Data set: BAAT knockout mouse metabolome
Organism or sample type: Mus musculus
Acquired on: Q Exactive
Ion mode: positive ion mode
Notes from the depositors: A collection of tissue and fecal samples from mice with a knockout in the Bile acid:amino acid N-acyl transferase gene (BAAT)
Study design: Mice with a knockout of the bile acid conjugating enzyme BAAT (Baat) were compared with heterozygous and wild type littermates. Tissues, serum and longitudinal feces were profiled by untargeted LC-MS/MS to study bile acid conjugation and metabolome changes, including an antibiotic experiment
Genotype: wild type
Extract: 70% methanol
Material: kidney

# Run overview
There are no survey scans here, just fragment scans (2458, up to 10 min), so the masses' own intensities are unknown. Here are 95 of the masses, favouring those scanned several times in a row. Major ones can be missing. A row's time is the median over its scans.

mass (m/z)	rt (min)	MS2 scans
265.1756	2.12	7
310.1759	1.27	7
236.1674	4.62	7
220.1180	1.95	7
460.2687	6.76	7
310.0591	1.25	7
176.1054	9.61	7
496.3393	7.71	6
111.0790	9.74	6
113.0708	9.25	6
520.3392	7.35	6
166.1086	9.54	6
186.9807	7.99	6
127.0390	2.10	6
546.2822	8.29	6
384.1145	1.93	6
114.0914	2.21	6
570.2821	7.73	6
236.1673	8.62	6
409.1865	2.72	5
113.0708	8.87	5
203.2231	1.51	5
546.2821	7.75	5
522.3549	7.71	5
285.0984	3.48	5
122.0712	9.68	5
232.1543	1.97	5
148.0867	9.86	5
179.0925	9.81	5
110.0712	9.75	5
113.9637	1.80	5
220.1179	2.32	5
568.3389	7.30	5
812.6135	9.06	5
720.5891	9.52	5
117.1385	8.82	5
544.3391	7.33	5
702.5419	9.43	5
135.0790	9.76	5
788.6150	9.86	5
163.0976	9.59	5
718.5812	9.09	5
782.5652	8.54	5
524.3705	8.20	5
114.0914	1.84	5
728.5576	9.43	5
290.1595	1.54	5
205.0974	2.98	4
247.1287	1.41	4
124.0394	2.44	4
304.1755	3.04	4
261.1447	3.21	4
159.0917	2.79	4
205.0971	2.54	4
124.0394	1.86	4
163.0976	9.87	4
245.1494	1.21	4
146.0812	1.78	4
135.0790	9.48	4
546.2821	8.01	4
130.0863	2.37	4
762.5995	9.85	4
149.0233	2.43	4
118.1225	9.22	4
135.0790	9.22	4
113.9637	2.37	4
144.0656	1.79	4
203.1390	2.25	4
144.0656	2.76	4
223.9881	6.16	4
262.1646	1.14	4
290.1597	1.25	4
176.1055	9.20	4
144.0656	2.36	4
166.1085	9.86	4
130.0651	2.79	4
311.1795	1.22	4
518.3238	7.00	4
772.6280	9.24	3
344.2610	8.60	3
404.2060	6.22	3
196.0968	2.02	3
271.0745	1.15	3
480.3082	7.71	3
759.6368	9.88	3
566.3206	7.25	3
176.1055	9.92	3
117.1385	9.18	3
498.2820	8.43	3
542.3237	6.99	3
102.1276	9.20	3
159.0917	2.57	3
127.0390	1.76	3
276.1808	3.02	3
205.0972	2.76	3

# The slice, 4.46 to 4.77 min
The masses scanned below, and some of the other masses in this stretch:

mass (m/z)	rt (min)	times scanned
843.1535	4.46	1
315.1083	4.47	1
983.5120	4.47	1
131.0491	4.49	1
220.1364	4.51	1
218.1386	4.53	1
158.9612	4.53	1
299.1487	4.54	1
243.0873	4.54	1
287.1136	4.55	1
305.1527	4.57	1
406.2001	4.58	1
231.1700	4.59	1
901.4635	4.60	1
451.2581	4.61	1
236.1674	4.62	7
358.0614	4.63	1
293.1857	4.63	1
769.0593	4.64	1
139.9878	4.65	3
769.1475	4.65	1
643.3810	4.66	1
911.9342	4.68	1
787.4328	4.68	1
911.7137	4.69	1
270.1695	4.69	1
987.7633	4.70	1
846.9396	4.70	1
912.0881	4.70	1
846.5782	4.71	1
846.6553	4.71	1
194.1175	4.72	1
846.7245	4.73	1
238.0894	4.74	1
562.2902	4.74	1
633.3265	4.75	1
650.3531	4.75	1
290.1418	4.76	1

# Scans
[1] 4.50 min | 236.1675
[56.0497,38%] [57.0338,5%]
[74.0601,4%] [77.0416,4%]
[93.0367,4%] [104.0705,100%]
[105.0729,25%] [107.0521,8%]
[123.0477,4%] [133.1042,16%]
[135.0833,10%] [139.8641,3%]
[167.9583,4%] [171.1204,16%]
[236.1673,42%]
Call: Tentative formulas, best first: C11H26NO2S+ 0.85. The first would be C11H25NO2S as [M+H]+. Under C11H26NO2S+: fragments: 171.1204 C10H19S+, 135.0833 C6H15OS+, 133.1042 C7H17S+, 107.0521 C4H11OS+, 104.0705 C4H10NO2+, 74.0601 C3H8NO+, 57.0338 C3H5O+, 56.0497 C3H6N+.

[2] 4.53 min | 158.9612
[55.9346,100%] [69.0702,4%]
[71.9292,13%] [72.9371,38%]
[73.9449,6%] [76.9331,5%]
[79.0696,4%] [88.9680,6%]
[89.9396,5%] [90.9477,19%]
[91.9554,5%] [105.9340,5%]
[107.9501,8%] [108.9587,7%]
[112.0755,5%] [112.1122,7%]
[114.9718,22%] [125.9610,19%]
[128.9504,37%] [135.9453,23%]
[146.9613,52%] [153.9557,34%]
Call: Reads as inorganic or metal-containing ion. Estimated probability 0.80.

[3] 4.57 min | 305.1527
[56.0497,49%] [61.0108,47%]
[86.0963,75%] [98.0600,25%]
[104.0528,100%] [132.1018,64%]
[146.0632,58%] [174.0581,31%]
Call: Tentatively N-acetyl-methionyl-leucine, CSCCC(NC(C)=O)C(=O)NC(CC(C)C)C(=O)O or a related isomer (C13H24N2O4S, [M+H]+). Estimated probability 0.51.
Possible structures for C13H24N2O4S [M+H]+ (probability): N-acetyl-methionyl-leucine, CSCCC(NC(C)=O)C(=O)NC(CC(C)C)C(=O)O: 0.42; N-acetyl-methionyl-isoleucine, CCC(C)C(NC(=O)C(CCSC)NC(C)=O)C(=O)O: 0.10; other: 0.48
Peaks: 174.0581 C7H12NO2S+; 146.0632 C6H12NOS+; 132.1018 C6H14NO2+; 104.0528 C4H10NS+; 98.0600 C5H8NO+; 86.0963 C5H12N+; 61.0108 C2H5S+; 56.0497 C3H6N+

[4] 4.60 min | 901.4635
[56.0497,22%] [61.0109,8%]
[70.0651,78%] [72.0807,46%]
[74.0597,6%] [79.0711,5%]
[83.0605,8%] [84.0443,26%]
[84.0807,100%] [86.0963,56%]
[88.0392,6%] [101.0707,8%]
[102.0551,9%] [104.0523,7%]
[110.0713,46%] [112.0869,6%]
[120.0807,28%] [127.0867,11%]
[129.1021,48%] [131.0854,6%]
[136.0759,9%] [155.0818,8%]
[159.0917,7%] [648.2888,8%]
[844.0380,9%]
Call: Best ion formula, uncertain: C41H66N8NaO13+. This ion alone may not settle the call. Estimated probability 0.61.
Peaks: 159.0917 C10H11N2+; 155.0818 C7H11N2O2+; 136.0759 C8H10NO+; 131.0854 C10H11+; 129.1021 C6H13N2O+; 127.0867 C6H11N2O+; 120.0807 C8H10N+; 112.0869 C5H10N3+; 110.0713 C5H8N3+; 102.0551 C4H8NO2+; 101.0707 C4H9N2O+; 88.0392 C3H6NO2+; 86.0963 C5H12N+; 84.0807 C5H10N+; 84.0443 C4H6NO+; 83.0605 C4H7N2+; 74.0597 C3H8NO+; 72.0807 C4H10N+; 70.0651 C4H8N+; 56.0497 C3H6N+

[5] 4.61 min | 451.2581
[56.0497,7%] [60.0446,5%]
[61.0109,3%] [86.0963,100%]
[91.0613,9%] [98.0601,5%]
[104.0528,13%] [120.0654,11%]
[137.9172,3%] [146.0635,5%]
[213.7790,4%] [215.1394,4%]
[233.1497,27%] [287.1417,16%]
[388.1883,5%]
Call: Small ions: 120.0654 C4H10NO3+, 86.0963 C5H12N+, 60.0446 C2H6NO+, 56.0497 C3H6N+. Tentative formulas, best first: C19H39N4O6S+ 0.39.

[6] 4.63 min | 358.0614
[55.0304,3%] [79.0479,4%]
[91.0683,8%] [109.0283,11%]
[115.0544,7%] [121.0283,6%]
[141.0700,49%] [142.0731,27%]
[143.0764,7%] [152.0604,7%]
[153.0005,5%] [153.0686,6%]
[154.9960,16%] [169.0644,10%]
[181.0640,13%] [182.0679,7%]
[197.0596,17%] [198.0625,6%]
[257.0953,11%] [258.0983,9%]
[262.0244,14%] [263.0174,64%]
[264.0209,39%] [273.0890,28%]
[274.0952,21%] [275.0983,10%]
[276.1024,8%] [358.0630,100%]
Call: Reads as metal adduct ion. Estimated probability 0.66.

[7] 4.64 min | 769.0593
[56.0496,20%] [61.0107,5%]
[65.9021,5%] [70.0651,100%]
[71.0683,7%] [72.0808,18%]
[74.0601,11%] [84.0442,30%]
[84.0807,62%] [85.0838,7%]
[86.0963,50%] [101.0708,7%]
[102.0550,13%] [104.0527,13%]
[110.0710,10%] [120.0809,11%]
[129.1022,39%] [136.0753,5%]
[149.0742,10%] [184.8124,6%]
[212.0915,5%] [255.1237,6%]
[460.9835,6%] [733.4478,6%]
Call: Small ions: 136.0753 C8H10NO+, 129.1022 C6H13N2O+, 120.0809 C8H10N+, 110.0710 C5H8N3+, 102.0550 C4H8NO2+, 101.0708 C4H9N2O+, 86.0963 C5H12N+, 84.0807 C5H10N+, 84.0442 C4H6NO+, 74.0601 C3H8NO+, 72.0808 C4H10N+, 70.0651 C4H8N+, 56.0496 C3H6N+.

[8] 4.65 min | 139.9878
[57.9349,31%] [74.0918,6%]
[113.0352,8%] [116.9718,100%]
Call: Reads as inorganic or metal-containing ion. Estimated probability 0.65.

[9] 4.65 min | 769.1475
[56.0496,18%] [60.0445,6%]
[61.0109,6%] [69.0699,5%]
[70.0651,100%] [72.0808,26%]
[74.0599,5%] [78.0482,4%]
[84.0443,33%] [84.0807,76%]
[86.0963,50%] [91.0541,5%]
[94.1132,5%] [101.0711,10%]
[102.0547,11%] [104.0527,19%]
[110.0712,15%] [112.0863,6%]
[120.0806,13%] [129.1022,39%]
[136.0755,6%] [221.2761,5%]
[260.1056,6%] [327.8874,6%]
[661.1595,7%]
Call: Small ions: 136.0755 C8H10NO+, 129.1022 C6H13N2O+, 120.0806 C8H10N+, 112.0863 C5H10N3+, 110.0712 C5H8N3+, 102.0547 C4H8NO2+, 101.0711 C4H9N2O+, 91.0541 C7H7+, 86.0963 C5H12N+, 84.0807 C5H10N+, 84.0443 C4H6NO+, 74.0599 C3H8NO+, 72.0808 C4H10N+, 70.0651 C4H8N+, 69.0699 C5H9+, 60.0445 C2H6NO+, 56.0496 C3H6N+.

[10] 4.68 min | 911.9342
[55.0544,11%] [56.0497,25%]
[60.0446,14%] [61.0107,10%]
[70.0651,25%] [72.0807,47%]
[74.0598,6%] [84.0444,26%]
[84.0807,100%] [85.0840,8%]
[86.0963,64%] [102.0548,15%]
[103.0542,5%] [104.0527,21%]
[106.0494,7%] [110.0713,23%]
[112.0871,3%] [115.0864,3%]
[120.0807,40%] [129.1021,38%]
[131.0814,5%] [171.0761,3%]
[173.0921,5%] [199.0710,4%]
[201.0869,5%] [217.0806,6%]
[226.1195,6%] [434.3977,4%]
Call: Small ions: 173.0921 C7H13N2O3+, 129.1021 C6H13N2O+, 120.0807 C8H10N+, 110.0713 C5H8N3+, 106.0494 C3H8NO3+, 103.0542 C8H7+, 102.0548 C4H8NO2+, 86.0963 C5H12N+, 84.0807 C5H10N+, 84.0444 C4H6NO+, 74.0598 C3H8NO+, 72.0807 C4H10N+, 70.0651 C4H8N+, 60.0446 C2H6NO+, 56.0497 C3H6N+, 55.0544 C4H7+.

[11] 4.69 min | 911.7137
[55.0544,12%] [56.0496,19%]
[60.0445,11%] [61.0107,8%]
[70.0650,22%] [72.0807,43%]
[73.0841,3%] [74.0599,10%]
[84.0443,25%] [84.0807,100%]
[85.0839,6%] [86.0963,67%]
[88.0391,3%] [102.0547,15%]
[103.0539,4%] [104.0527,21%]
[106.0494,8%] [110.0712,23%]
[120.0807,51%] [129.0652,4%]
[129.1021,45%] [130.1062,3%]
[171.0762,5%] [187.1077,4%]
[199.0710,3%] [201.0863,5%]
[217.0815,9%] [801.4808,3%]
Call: Small ions: 129.1021 C6H13N2O+, 120.0807 C8H10N+, 110.0712 C5H8N3+, 106.0494 C3H8NO3+, 102.0547 C4H8NO2+, 86.0963 C5H12N+, 84.0807 C5H10N+, 84.0443 C4H6NO+, 74.0599 C3H8NO+, 72.0807 C4H10N+, 70.0650 C4H8N+, 60.0445 C2H6NO+, 56.0496 C3H6N+, 55.0544 C4H7+.

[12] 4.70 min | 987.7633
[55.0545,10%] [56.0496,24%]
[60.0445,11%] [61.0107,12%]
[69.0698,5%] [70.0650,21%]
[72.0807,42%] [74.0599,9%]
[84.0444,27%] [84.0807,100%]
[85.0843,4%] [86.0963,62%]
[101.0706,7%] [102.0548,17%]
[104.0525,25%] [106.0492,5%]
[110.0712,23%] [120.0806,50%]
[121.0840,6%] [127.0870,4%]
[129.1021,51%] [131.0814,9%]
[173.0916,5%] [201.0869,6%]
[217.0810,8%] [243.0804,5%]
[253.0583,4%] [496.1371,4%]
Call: Small ions: 173.0916 C7H13N2O3+, 131.0814 C5H11N2O2+, 129.1021 C6H13N2O+, 120.0806 C8H10N+, 110.0712 C5H8N3+, 106.0492 C3H8NO3+, 102.0548 C4H8NO2+, 101.0706 C4H9N2O+, 86.0963 C5H12N+, 84.0807 C5H10N+, 84.0444 C4H6NO+, 74.0599 C3H8NO+, 72.0807 C4H10N+, 70.0650 C4H8N+, 69.0698 C5H9+, 60.0445 C2H6NO+, 56.0496 C3H6N+, 55.0545 C4H7+.

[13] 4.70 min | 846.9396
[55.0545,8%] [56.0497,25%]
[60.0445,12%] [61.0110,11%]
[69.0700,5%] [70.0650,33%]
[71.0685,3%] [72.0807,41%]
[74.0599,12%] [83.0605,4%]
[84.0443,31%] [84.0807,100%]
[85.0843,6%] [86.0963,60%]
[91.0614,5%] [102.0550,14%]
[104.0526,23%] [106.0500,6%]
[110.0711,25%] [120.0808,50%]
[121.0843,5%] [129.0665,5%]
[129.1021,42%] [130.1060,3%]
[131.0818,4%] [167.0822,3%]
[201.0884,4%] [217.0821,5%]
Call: Small ions: 129.1021 C6H13N2O+, 120.0808 C8H10N+, 110.0711 C5H8N3+, 106.0500 C3H8NO3+, 102.0550 C4H8NO2+, 86.0963 C5H12N+, 84.0807 C5H10N+, 84.0443 C4H6NO+, 74.0599 C3H8NO+, 72.0807 C4H10N+, 70.0650 C4H8N+, 60.0445 C2H6NO+, 56.0497 C3H6N+, 55.0545 C4H7+.

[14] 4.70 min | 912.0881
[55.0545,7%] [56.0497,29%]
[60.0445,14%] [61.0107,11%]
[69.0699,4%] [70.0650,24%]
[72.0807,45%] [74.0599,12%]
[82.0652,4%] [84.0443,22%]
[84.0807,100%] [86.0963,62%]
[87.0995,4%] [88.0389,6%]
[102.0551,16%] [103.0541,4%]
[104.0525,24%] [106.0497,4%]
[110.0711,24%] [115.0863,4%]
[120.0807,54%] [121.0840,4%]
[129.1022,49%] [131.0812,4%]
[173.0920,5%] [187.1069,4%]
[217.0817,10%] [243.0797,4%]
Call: Small ions: 129.1022 C6H13N2O+, 120.0807 C8H10N+, 110.0711 C5H8N3+, 102.0551 C4H8NO2+, 88.0389 C3H6NO2+, 86.0963 C5H12N+, 84.0807 C5H10N+, 84.0443 C4H6NO+, 74.0599 C3H8NO+, 72.0807 C4H10N+, 70.0650 C4H8N+, 60.0445 C2H6NO+, 56.0497 C3H6N+, 55.0545 C4H7+.

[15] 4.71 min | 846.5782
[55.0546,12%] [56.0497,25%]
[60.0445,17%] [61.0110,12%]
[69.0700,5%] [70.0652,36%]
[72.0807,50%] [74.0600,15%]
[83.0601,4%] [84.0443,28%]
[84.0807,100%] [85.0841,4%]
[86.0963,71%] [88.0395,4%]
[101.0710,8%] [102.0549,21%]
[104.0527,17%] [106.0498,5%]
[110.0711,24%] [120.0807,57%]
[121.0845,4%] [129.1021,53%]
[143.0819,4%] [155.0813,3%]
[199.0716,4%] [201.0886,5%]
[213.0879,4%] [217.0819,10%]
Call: Small ions: 129.1021 C6H13N2O+, 120.0807 C8H10N+, 110.0711 C5H8N3+, 102.0549 C4H8NO2+, 101.0710 C4H9N2O+, 86.0963 C5H12N+, 84.0807 C5H10N+, 84.0443 C4H6NO+, 74.0600 C3H8NO+, 72.0807 C4H10N+, 70.0652 C4H8N+, 69.0700 C5H9+, 60.0445 C2H6NO+, 56.0497 C3H6N+, 55.0546 C4H7+.

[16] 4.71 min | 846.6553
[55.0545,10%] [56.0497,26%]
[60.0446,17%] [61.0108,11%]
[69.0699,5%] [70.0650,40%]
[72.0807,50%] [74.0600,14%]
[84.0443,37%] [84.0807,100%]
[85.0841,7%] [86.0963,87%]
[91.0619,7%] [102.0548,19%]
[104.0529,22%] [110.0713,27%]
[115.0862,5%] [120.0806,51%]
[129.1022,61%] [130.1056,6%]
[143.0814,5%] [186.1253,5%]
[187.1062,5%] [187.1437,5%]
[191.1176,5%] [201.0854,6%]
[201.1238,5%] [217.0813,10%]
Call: Small ions: 129.1022 C6H13N2O+, 120.0806 C8H10N+, 110.0713 C5H8N3+, 102.0548 C4H8NO2+, 86.0963 C5H12N+, 84.0807 C5H10N+, 84.0443 C4H6NO+, 74.0600 C3H8NO+, 72.0807 C4H10N+, 70.0650 C4H8N+, 69.0699 C5H9+, 60.0446 C2H6NO+, 56.0497 C3H6N+, 55.0545 C4H7+.

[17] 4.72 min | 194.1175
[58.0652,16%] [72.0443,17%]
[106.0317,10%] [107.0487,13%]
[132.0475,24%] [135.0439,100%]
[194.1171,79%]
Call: Tentatively (4-carboxyphenyl)methyl-trimethylazanium, C[N+](C)(C)Cc1ccc(C(=O)O)cc1 (C11H16NO2, [M]+). Estimated probability 0.55.
Possible structures for C11H16NO2 [M]+ (probability): (4-carboxyphenyl)methyl-trimethylazanium, C[N+](C)(C)Cc1ccc(C(=O)O)cc1: 0.55; (3-carboxyphenyl)methyl-trimethylazanium, C[N+](C)(C)Cc1cccc(C(=O)O)c1: 0.06; other: 0.39
Peaks: 194.1171 C11H16NO2+ (precursor); 135.0439 C8H7O2+; 107.0487 C7H7O+; 72.0443 C3H6NO+; 58.0652 C3H8N+

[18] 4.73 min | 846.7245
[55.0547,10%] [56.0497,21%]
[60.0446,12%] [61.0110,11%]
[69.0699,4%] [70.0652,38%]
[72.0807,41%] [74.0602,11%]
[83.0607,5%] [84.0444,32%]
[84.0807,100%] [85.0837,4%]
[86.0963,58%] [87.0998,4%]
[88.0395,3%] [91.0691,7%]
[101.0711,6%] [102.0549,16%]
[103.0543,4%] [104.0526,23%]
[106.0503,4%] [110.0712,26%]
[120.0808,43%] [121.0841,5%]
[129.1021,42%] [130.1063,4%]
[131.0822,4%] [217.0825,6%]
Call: Small ions: 129.1021 C6H13N2O+, 120.0808 C8H10N+, 110.0712 C5H8N3+, 102.0549 C4H8NO2+, 101.0711 C4H9N2O+, 86.0963 C5H12N+, 84.0807 C5H10N+, 84.0444 C4H6NO+, 74.0602 C3H8NO+, 72.0807 C4H10N+, 70.0652 C4H8N+, 60.0446 C2H6NO+, 56.0497 C3H6N+, 55.0547 C4H7+.

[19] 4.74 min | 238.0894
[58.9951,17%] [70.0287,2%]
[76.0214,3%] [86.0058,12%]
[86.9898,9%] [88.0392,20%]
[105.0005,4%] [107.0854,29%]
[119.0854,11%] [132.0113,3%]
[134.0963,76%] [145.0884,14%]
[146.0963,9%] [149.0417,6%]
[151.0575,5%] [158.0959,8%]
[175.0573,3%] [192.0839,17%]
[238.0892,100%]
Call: Tentatively 2-(3,4-dimethylphenyl)-1,3-thiazolidine-4-carboxylic acid, Cc1ccc(C2NC(C(=O)O)CS2)cc1C or a related isomer (C12H15NO2S, [M+H]+). Estimated probability 0.51.
Peaks: 238.0892 C12H16NO2S+ (precursor); 192.0839 C11H14NS+; 175.0573 C11H11S+; 158.0959 C11H12N+; 151.0575 C9H11S+; 149.0417 C9H9S+; 146.0963 C10H12N+; 145.0884 C10H11N+•; 134.0963 C9H12N+; 119.0854 C9H11+; 107.0854 C8H11+; 105.0005 C3H5O2S+; 88.0392 C3H6NO2+; 86.9898 C3H3OS+; 86.0058 C3H4NS+; 58.9951 C2H3S+

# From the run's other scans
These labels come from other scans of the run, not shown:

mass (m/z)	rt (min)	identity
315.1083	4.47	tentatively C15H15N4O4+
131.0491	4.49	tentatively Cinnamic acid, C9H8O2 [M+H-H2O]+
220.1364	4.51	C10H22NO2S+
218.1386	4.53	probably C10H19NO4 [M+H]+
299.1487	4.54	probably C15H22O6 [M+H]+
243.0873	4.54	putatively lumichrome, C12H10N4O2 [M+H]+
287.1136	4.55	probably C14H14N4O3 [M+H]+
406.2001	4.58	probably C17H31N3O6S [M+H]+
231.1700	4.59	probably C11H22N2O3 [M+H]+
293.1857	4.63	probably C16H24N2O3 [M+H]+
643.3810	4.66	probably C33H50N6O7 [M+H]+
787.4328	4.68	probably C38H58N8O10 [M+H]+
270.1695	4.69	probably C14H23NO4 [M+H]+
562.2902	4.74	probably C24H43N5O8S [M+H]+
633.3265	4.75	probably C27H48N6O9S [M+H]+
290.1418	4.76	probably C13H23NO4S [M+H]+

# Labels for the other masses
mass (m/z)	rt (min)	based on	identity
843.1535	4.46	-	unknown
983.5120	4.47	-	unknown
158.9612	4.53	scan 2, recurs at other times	probably an inorganic or metal-containing ion (perhaps background, or a peak's tail)
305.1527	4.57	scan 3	tentatively N-acetyl-methionyl-leucine or an isomer, C13H24N2O4S [M+H]+
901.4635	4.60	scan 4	tentatively C41H66N8NaO13+
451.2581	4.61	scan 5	unknown
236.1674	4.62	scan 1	unknown
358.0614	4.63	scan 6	probably a metal adduct ion
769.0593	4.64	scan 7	unknown
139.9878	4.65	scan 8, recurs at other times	probably an inorganic or metal-containing ion (perhaps background, or a peak's tail)
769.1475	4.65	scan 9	unknown
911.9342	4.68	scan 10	unknown
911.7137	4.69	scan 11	unknown
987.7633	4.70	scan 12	unknown
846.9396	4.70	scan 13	unknown
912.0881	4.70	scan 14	unknown
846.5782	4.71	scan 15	unknown
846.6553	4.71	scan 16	unknown
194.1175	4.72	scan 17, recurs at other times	tentatively (4-carboxyphenyl)methyl-trimethylazanium, C11H16NO2 [M]+, usually a lab contaminant (perhaps background, or a peak's tail)
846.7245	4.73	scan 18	unknown
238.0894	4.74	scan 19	tentatively 2-(3,4-dimethylphenyl)-1,3-thiazolidine-4-carboxylic acid or an isomer, C12H15NO2S [M+H]+
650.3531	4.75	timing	probably [M+NH4]+ of the molecule that gives 633.3265 (C27H48N6O9S)

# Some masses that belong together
- At 4.75 min, 2 masses probably come from one molecule, C27H48N6O9S: 633.3265 [M+H]+ and 650.3531 [M+NH4]+.